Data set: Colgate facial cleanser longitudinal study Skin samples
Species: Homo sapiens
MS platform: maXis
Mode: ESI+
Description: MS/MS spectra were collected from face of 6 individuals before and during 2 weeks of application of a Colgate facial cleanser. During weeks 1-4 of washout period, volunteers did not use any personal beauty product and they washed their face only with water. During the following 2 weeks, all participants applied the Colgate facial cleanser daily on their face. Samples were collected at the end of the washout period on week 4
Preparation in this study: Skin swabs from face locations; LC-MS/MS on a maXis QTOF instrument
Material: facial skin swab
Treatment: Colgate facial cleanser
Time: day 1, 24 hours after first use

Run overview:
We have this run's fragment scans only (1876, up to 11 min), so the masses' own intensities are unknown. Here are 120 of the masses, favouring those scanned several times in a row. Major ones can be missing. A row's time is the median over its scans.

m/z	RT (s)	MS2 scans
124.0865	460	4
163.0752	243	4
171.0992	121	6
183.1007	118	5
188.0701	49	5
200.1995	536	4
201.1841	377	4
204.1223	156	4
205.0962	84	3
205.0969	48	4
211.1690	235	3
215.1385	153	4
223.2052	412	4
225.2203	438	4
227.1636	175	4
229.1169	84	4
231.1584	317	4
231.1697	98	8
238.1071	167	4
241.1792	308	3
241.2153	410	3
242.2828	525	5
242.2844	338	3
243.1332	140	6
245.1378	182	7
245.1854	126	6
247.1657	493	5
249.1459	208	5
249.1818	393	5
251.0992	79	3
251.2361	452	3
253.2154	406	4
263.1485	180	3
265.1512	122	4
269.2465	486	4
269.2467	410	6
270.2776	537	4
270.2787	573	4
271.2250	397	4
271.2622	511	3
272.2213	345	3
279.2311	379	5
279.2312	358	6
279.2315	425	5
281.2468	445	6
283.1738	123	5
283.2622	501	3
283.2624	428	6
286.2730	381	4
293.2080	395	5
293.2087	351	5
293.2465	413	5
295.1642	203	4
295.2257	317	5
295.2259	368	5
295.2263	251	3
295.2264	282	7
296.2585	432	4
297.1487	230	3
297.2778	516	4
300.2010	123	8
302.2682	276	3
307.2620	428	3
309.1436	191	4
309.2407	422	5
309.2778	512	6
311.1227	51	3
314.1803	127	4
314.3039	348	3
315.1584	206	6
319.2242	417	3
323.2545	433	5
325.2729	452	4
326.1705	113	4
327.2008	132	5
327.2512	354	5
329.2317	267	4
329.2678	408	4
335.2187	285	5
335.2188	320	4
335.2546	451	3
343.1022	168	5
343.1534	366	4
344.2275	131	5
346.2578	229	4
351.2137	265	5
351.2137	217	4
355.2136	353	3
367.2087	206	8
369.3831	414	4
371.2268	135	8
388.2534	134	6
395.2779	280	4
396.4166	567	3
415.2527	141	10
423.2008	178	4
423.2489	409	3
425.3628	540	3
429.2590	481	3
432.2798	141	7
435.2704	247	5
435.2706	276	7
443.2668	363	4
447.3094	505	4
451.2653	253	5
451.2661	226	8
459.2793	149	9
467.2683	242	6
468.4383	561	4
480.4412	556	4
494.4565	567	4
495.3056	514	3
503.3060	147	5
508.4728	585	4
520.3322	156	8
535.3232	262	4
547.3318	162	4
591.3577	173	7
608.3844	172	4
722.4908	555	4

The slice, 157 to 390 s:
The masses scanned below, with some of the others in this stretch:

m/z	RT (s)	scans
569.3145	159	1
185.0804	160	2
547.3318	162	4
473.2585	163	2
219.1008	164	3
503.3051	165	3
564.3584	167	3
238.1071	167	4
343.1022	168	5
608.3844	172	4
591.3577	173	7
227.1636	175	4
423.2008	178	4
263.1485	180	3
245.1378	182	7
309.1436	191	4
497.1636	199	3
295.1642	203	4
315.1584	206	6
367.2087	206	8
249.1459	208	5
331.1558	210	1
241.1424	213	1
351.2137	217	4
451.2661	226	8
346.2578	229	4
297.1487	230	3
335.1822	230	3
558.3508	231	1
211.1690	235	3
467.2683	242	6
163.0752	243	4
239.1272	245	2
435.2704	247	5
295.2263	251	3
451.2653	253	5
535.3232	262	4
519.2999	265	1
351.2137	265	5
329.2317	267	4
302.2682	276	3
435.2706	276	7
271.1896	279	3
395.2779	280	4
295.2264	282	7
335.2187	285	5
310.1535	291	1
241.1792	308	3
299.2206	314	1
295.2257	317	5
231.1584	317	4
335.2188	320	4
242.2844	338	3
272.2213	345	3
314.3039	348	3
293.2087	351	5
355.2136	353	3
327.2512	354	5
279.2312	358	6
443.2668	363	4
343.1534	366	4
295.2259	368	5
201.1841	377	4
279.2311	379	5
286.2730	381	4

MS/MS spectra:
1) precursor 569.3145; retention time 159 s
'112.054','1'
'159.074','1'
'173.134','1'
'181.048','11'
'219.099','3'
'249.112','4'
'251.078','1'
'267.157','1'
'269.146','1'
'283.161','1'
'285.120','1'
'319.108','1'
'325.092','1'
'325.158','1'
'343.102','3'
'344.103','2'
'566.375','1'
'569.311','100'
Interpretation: Tentatively dodecaethylene glycol, OCCOCCOCCOCCOCCOCCOCCOCCOCCOCCOCCOCCO (C24H50O13, [M+Na]+). Another ion of the same compound would help confirm this. (p = 0.61).
Fragment ions:
- 569.311 C24H50NaO13+ (precursor)
- 249.112 C14H17O4+
- 181.048 C9H9O4+

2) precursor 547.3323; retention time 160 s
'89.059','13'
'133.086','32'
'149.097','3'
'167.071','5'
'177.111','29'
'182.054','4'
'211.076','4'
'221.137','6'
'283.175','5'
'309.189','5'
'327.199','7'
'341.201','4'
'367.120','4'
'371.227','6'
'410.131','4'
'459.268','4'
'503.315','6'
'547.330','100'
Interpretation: Comes out with scan 1, and together they fit one molecule, C24H50O13, as [M+Na]+ there and [M+H]+ here. Tentatively dodecaethylene glycol, OCCOCCOCCOCCOCCOCCOCCOCCOCCOCCOCCOCCO (C24H50O13, [M+H]+). (p = 0.52). Likely class: Organooxygen compounds.
Chance of each structure for C24H50O13 [M+H]+:
- 52% dodecaethylene glycol, OCCOCCOCCOCCOCCOCCOCCOCCOCCOCCOCCOCCO
- 12% OCCOCCOCCOCCOCCOCCCCOCCOCCOCCOCCOCCOO
- 5% COC(COCCOCCOCCOCCOCCOCCOCCOCCOCCOCCO)OC
- 31% not listed
Fragment ions:
- 547.330 C24H51O13+ (precursor)
- 371.227 C16H35O9+ (C8H16O4 lost)
- 327.199 C14H31O8+
- 309.189 C14H29O7+
- 283.175 C12H27O7+
- 221.137 C10H21O5+
- 177.111 C8H17O4+
- 133.086 C6H13O3+
- 89.059 C4H9O2+

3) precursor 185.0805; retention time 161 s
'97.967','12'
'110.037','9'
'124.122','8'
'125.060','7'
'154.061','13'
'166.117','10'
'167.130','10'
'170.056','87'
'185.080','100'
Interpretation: Ion C9H13O4+, likely [M+H]+ of C9H12O4; structure open. (p = 0.74).
Chance of each structure for C9H12O4 [M+H]+:
- 20% ubiquinol-0, COc1c(O)cc(C)c(O)c1OC
- 6% 5-hydroxy-3,4-dimethoxycyclohexa-2,4-diene-1-carbaldehyde, COC1=CC(C=O)CC(O)=C1OC
- 6% 1,3-dimethoxy-5-methylperoxybenzene, COOc1cc(OC)cc(OC)c1
- 4% 3,4,5-Trimethoxyphenol, COc1cc(O)cc(OC)c1OC
- 64% not listed
Fragment ions:
- 185.080 C9H13O4+ (precursor)
- 170.056 C8H10O4+•
- 125.060 C7H9O2+ (C2H4O2 lost)
- 110.037 C6H6O2+•

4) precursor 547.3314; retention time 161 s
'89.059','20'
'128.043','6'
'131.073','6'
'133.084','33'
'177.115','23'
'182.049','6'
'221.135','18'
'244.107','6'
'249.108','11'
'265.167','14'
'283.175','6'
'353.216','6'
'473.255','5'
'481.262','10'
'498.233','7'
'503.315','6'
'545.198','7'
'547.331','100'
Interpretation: Appears at about the same time as scan 1, and together they fit one molecule, C24H50O13, as [M+Na]+ there and [M+H]+ here. So this ion is probably C24H51O13+.

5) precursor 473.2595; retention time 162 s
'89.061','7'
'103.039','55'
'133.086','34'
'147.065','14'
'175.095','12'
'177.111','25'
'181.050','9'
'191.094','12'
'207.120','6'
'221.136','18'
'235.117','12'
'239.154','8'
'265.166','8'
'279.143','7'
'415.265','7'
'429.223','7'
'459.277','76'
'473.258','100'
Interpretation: Tentative composition C20H41O12+. (p = 0.55).
Fragment ions:
- 473.258 C20H41O12+ (precursor)
- 279.143 C12H23O7+ (C8H18O5 lost)
- 235.117 C10H19O6+
- 221.136 C10H21O5+
- 177.111 C8H17O4+
- 147.065 C6H11O4+
- 133.086 C6H13O3+
- 103.039 C4H7O3+

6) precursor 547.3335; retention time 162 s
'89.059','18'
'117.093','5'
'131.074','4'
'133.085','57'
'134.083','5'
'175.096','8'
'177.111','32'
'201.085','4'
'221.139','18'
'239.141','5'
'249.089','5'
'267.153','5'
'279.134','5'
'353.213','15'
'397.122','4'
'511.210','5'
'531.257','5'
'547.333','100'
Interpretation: Comes out with scan 1, and the two masses fit one molecule, C24H50O13, as [M+Na]+ there and [M+H]+ here. Tentatively dodecaethylene glycol, OCCOCCOCCOCCOCCOCCOCCOCCOCCOCCOCCOCCO (C24H50O13, [M+H]+). (p = 0.70). Likely class: Organooxygen compounds.
Chance of each structure for C24H50O13 [M+H]+:
- 70% dodecaethylene glycol, OCCOCCOCCOCCOCCOCCOCCOCCOCCOCCOCCOCCO
- 4% OCCOCCOCCOCCOCCOCCCCOCCOCCOCCOCCOCCOO
- 26% not listed
Fragment ions:
- 547.333 C24H51O13+ (precursor)
- 249.089 C17H13O2+
- 239.141 C17H19O+
- 177.111 C8H17O4+
- 175.096 C8H15O4+
- 133.085 C6H13O3+
- 89.059 C4H9O2+

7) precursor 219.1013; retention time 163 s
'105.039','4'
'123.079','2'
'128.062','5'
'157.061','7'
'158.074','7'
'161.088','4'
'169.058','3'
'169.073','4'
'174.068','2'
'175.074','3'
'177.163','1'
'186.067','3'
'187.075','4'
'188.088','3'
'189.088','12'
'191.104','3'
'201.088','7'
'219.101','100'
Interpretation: Tentative composition C13H15O3+.

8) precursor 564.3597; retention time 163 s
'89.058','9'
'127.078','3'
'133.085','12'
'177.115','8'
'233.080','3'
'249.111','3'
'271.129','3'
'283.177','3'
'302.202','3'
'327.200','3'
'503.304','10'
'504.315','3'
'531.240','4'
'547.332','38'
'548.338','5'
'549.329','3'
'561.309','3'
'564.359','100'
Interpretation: Tentative composition C24H54NO13+. (p = 0.58).
Fragment ions:
- 564.359 C24H54NO13+ (precursor)
- 547.332 C24H51O13+ (NH3 lost)
- 503.304 C22H47O12+ (C2H7NO lost)
- 327.200 C14H31O8+
- 249.111 C14H17O4+
- 233.080 C13H13O4+
- 177.115 C11H15NO+•
- 133.085 C6H13O3+

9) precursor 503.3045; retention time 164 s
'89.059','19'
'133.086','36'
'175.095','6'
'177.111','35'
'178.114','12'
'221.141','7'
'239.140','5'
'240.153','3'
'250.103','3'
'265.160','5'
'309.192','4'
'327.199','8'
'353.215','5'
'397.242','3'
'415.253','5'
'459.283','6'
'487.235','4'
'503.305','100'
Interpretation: Composition C22H47O12+; not identified further. Possibly formed in the source. (p = 1.00).
Fragment ions:
- 503.305 C22H47O12+ (precursor)
- 415.253 C18H39O10+ (C4H8O2 lost)
- 397.242 C18H37O9+ (C4H10O3 lost)
- 353.215 C16H33O8+ (C6H14O4 lost)
- 327.199 C14H31O8+ (C8H16O4 lost)
- 177.111 C8H17O4+
- 175.095 C8H15O4+
- 133.086 C6H13O3+
- 89.059 C4H9O2+

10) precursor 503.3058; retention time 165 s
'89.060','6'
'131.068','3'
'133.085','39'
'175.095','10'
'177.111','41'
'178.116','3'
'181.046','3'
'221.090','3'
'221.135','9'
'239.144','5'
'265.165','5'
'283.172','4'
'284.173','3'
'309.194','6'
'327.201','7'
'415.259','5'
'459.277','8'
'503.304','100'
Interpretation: Composition C22H47O12+; not identified further. (p = 1.00). Likely class: Organooxygen compounds. Possibly formed in the source.
Fragment ions:
- 503.304 C22H47O12+ (precursor)
- 459.277 C20H43O11+ (C2H4O lost)
- 327.201 C14H31O8+ (C8H16O4 lost)
- 265.165 C12H25O6+
- 177.111 C8H17O4+
- 175.095 C8H15O4+
- 133.085 C6H13O3+
- 89.060 C4H9O2+

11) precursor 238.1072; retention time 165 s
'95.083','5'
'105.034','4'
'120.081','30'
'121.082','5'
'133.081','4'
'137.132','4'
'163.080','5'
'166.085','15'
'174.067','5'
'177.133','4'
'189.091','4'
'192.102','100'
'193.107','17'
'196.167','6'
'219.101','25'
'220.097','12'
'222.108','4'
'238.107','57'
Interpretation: Tentatively N-lactoyl-phenylalanine, CC(O)C(=O)NC(Cc1ccccc1)C(=O)O (C12H15NO4, [M+H]+). This scan alone may not settle the call. (p = 0.58).
Chance of each structure for C12H15NO4 [M+H]+:
- 58% N-lactoyl-phenylalanine, CC(O)C(=O)NC(Cc1ccccc1)C(=O)O
- 42% not listed
Fragment ions:
- 238.107 C12H16NO4+ (precursor)
- 220.097 C12H14NO3+ (H2O lost)
- 192.102 C11H14NO2+ (CH2O2 lost)
- 166.085 C9H12NO2+ (C3H4O2 lost)
- 120.081 C8H10N+ (C4H6O4 lost)

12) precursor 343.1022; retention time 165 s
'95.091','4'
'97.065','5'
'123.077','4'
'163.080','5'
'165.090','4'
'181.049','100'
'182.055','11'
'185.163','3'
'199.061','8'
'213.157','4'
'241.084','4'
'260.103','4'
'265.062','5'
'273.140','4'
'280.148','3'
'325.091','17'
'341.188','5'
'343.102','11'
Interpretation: Ion C15H19O9+, likely [M+H]+ of C15H18O9; structure open. This scan alone may not settle the call. (p = 0.74).
Fragment ions:
- 343.102 C15H19O9+ (precursor)
- 325.091 C15H17O8+ (H2O lost)
- 181.049 C9H9O4+ (C6H10O5 lost)
- 97.065 C6H9O+

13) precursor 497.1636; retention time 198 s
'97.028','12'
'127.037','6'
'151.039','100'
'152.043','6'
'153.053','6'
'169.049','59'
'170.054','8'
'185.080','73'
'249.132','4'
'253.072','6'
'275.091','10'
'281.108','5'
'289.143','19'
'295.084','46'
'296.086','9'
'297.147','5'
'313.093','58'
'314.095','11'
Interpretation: Ion C23H29O12+, likely [M+H]+ of C23H28O12; structure open. (p = 0.97). Likely class: Tannins.
Chance of each structure for C23H28O12 [M+H]+:
- 44% COc1cc(C(=O)OCC2OC(Oc3cc(OC)c(OC)c(OC)c3)C(O)C(O)C2O)ccc1O
- 56% not listed
Fragment ions:
- 297.147 C19H21O3+
- 289.143 C17H21O4+
- 275.091 C15H15O5+
- 249.132 C11H21O6+
- 185.080 C9H13O4+
- 169.049 C8H9O4+
- 151.039 C8H7O3+
- 97.028 C5H5O2+

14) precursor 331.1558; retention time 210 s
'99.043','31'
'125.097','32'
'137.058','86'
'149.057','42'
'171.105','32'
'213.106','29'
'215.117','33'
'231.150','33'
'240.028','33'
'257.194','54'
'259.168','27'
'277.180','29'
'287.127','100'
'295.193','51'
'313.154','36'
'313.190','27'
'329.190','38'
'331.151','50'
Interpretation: No annotation.

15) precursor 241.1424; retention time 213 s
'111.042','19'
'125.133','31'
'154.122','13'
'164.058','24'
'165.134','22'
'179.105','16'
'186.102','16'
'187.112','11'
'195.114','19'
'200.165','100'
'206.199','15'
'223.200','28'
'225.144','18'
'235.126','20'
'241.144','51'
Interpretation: Neutral losses: 3 H2O to 187.112.

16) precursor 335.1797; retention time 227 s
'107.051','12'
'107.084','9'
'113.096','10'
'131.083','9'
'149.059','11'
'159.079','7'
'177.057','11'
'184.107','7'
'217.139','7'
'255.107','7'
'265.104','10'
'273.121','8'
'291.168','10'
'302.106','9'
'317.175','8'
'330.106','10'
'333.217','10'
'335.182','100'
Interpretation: Tentative composition C17H28NaO5+. This scan alone may not settle the call.

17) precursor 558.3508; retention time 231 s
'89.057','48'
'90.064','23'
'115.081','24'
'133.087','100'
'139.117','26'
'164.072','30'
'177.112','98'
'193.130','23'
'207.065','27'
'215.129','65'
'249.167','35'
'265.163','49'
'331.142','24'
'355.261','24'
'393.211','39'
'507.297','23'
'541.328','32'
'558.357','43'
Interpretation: Tentative composition C27H54NNaO7P+. This spectrum alone may not be enough to confirm it.

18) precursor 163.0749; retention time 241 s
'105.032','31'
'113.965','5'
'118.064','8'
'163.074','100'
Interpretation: Composition C10H11O2+; not identified further. Possibly formed in the source. (p = 0.92).
Fragment ions:
- 163.074 C10H11O2+ (precursor)
- 105.032 C7H5O+ (C3H6O lost)

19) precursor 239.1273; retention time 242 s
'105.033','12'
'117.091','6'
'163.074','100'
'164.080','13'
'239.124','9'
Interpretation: Ion C13H19O4+, likely [M+H]+ of C13H18O4; structure open. (p = 1.00). Likely class: Benzene and substituted derivatives.
Fragment ions:
- 239.124 C13H19O4+ (precursor)
- 163.074 C10H11O2+ (C3H8O2 lost)
- 117.091 C6H13O2+ (C7H6O2 lost)
- 105.033 C7H5O+ (C6H14O3 lost)

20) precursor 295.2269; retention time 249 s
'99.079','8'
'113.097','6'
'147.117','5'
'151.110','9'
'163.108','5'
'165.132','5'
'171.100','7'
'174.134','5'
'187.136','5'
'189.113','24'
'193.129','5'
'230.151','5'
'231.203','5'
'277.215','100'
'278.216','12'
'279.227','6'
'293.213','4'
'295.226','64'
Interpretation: Composition C18H31O3+; not identified further. (p = 0.99).
Fragment ions:
- 295.226 C18H31O3+ (precursor)
- 277.215 C18H29O2+ (H2O lost)
- 171.100 C9H15O3+ (C9H16 lost)
- 151.110 C10H15O+ (C8H16O2 lost)
- 147.117 C11H15+ (C7H16O3 lost)

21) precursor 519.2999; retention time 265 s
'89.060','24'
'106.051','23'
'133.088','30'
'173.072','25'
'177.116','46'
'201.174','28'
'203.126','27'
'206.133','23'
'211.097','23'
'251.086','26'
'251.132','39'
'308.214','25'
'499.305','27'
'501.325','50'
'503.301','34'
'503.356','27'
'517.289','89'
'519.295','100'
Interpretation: By mass alone: 89.060 C4H9O2+. Often a marker: 89.060 (polyethylene glycol unit); isomers are possible.

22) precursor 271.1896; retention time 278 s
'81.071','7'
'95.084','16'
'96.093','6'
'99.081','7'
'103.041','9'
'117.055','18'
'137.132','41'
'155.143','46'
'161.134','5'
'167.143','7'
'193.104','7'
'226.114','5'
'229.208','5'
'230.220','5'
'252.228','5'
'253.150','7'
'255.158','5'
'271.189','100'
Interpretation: Composition C15H27O4+; not identified further. (p = 0.99).
Fragment ions:
- 271.189 C15H27O4+ (precursor)
- 255.158 C14H23O4+ (CH4 lost)
- 167.143 C11H19O+ (C4H8O3 lost)
- 155.143 C10H19O+ (C5H8O3 lost)
- 137.132 C10H17+ (C5H10O4 lost)
- 117.055 C5H9O3+ (C10H18O lost)
- 95.084 C7H11+ (C8H16O4 lost)

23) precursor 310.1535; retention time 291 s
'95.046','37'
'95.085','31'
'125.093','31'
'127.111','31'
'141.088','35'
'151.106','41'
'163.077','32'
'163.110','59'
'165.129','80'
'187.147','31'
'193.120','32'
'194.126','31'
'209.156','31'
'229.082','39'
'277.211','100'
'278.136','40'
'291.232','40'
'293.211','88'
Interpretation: By mass alone: 151.106 C5H15N2O3+, 95.085 C7H11+.

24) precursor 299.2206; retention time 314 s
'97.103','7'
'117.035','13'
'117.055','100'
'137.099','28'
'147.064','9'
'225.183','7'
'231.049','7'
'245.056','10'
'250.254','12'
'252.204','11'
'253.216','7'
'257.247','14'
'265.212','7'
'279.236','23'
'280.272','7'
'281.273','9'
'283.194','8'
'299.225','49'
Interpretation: Tentative composition C17H31O4+.

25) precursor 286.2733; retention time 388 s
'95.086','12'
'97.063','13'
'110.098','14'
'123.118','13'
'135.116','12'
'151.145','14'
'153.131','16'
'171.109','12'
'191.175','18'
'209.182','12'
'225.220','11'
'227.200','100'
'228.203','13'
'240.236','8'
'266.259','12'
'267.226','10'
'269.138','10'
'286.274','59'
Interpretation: Composition C17H36NO2+; not identified further.

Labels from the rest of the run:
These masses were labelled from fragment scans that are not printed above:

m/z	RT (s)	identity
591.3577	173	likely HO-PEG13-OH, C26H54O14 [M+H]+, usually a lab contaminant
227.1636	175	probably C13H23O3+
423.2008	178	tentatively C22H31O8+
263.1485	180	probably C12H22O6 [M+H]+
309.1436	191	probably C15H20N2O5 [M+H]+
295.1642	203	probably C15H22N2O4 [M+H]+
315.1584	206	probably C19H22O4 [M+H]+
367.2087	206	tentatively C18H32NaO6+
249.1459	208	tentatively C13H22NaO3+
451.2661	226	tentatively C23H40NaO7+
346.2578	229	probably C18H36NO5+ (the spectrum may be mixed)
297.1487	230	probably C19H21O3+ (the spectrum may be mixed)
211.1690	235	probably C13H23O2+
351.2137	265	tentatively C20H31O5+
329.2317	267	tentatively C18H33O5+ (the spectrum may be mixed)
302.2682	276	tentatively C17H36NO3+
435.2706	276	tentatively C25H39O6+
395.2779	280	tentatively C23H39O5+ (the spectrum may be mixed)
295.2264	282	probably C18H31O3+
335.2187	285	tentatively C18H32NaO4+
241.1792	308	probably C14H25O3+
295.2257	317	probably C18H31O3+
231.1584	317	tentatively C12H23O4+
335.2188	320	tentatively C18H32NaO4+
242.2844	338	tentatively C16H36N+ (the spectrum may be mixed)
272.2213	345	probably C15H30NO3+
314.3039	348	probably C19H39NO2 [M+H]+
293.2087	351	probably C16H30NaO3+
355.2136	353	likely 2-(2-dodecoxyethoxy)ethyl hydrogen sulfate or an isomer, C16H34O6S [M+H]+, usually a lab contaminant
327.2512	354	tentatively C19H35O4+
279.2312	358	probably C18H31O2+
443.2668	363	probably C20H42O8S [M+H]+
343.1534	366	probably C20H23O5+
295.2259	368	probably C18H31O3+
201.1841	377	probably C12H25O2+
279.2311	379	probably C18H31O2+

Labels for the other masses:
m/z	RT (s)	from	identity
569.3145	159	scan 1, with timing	probably [M+Na]+ of the molecule that gives 547.3318 (tentatively dodecaethylene glycol), usually a lab contaminant
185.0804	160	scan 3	probably C9H12O4 [M+H]+
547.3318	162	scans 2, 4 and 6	tentatively dodecaethylene glycol, C24H50O13 [M+H]+, usually a lab contaminant
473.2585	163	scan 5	tentatively C20H41O12+
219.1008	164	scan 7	tentatively C13H15O3+
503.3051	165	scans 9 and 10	C22H47O12+, in a PEG-type series, so probably a contaminant
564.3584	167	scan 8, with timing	probably [M+NH4]+ of the molecule that gives 547.3318 (tentatively dodecaethylene glycol), usually a lab contaminant
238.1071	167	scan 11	tentatively N-lactoyl-phenylalanine, C12H15NO4 [M+H]+
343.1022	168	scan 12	probably C15H18O9 [M+H]+
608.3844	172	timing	probably [M+NH4]+ of the molecule that gives 591.3577 (likely HO-PEG13-OH), usually a lab contaminant
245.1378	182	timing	probably [M+H-H2O]+ of the molecule that gives 263.1485 (C12H22O6)
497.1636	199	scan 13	probably C23H28O12 [M+H]+
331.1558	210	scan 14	unknown
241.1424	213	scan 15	unknown
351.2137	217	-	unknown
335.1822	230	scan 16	tentatively C17H28NaO5+
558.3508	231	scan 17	tentatively C27H54NNaO7P+
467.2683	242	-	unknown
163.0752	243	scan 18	C10H11O2+
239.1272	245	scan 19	probably C13H18O4 [M+H]+
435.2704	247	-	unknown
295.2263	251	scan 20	C18H31O3+
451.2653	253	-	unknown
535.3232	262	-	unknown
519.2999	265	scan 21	unknown
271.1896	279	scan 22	C15H27O4+
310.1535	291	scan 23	unknown
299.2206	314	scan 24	tentatively C17H31O4+
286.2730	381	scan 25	probably C17H36NO2+

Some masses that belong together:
- At 162 s, 3 masses probably come from one molecule, tentatively dodecaethylene glycol (C24H50O13), usually a lab contaminant: 547.3318 [M+H]+, 569.3145 [M+Na]+ and 564.3584 [M+NH4]+.
- At 173 s, 2 masses probably come from one molecule, likely HO-PEG13-OH (C26H54O14), usually a lab contaminant: 591.3577 [M+H]+ and 608.3844 [M+NH4]+.
- At 180 s, 2 masses probably come from one molecule, C12H22O6: 263.1485 [M+H]+ and 245.1378 [M+H-H2O]+.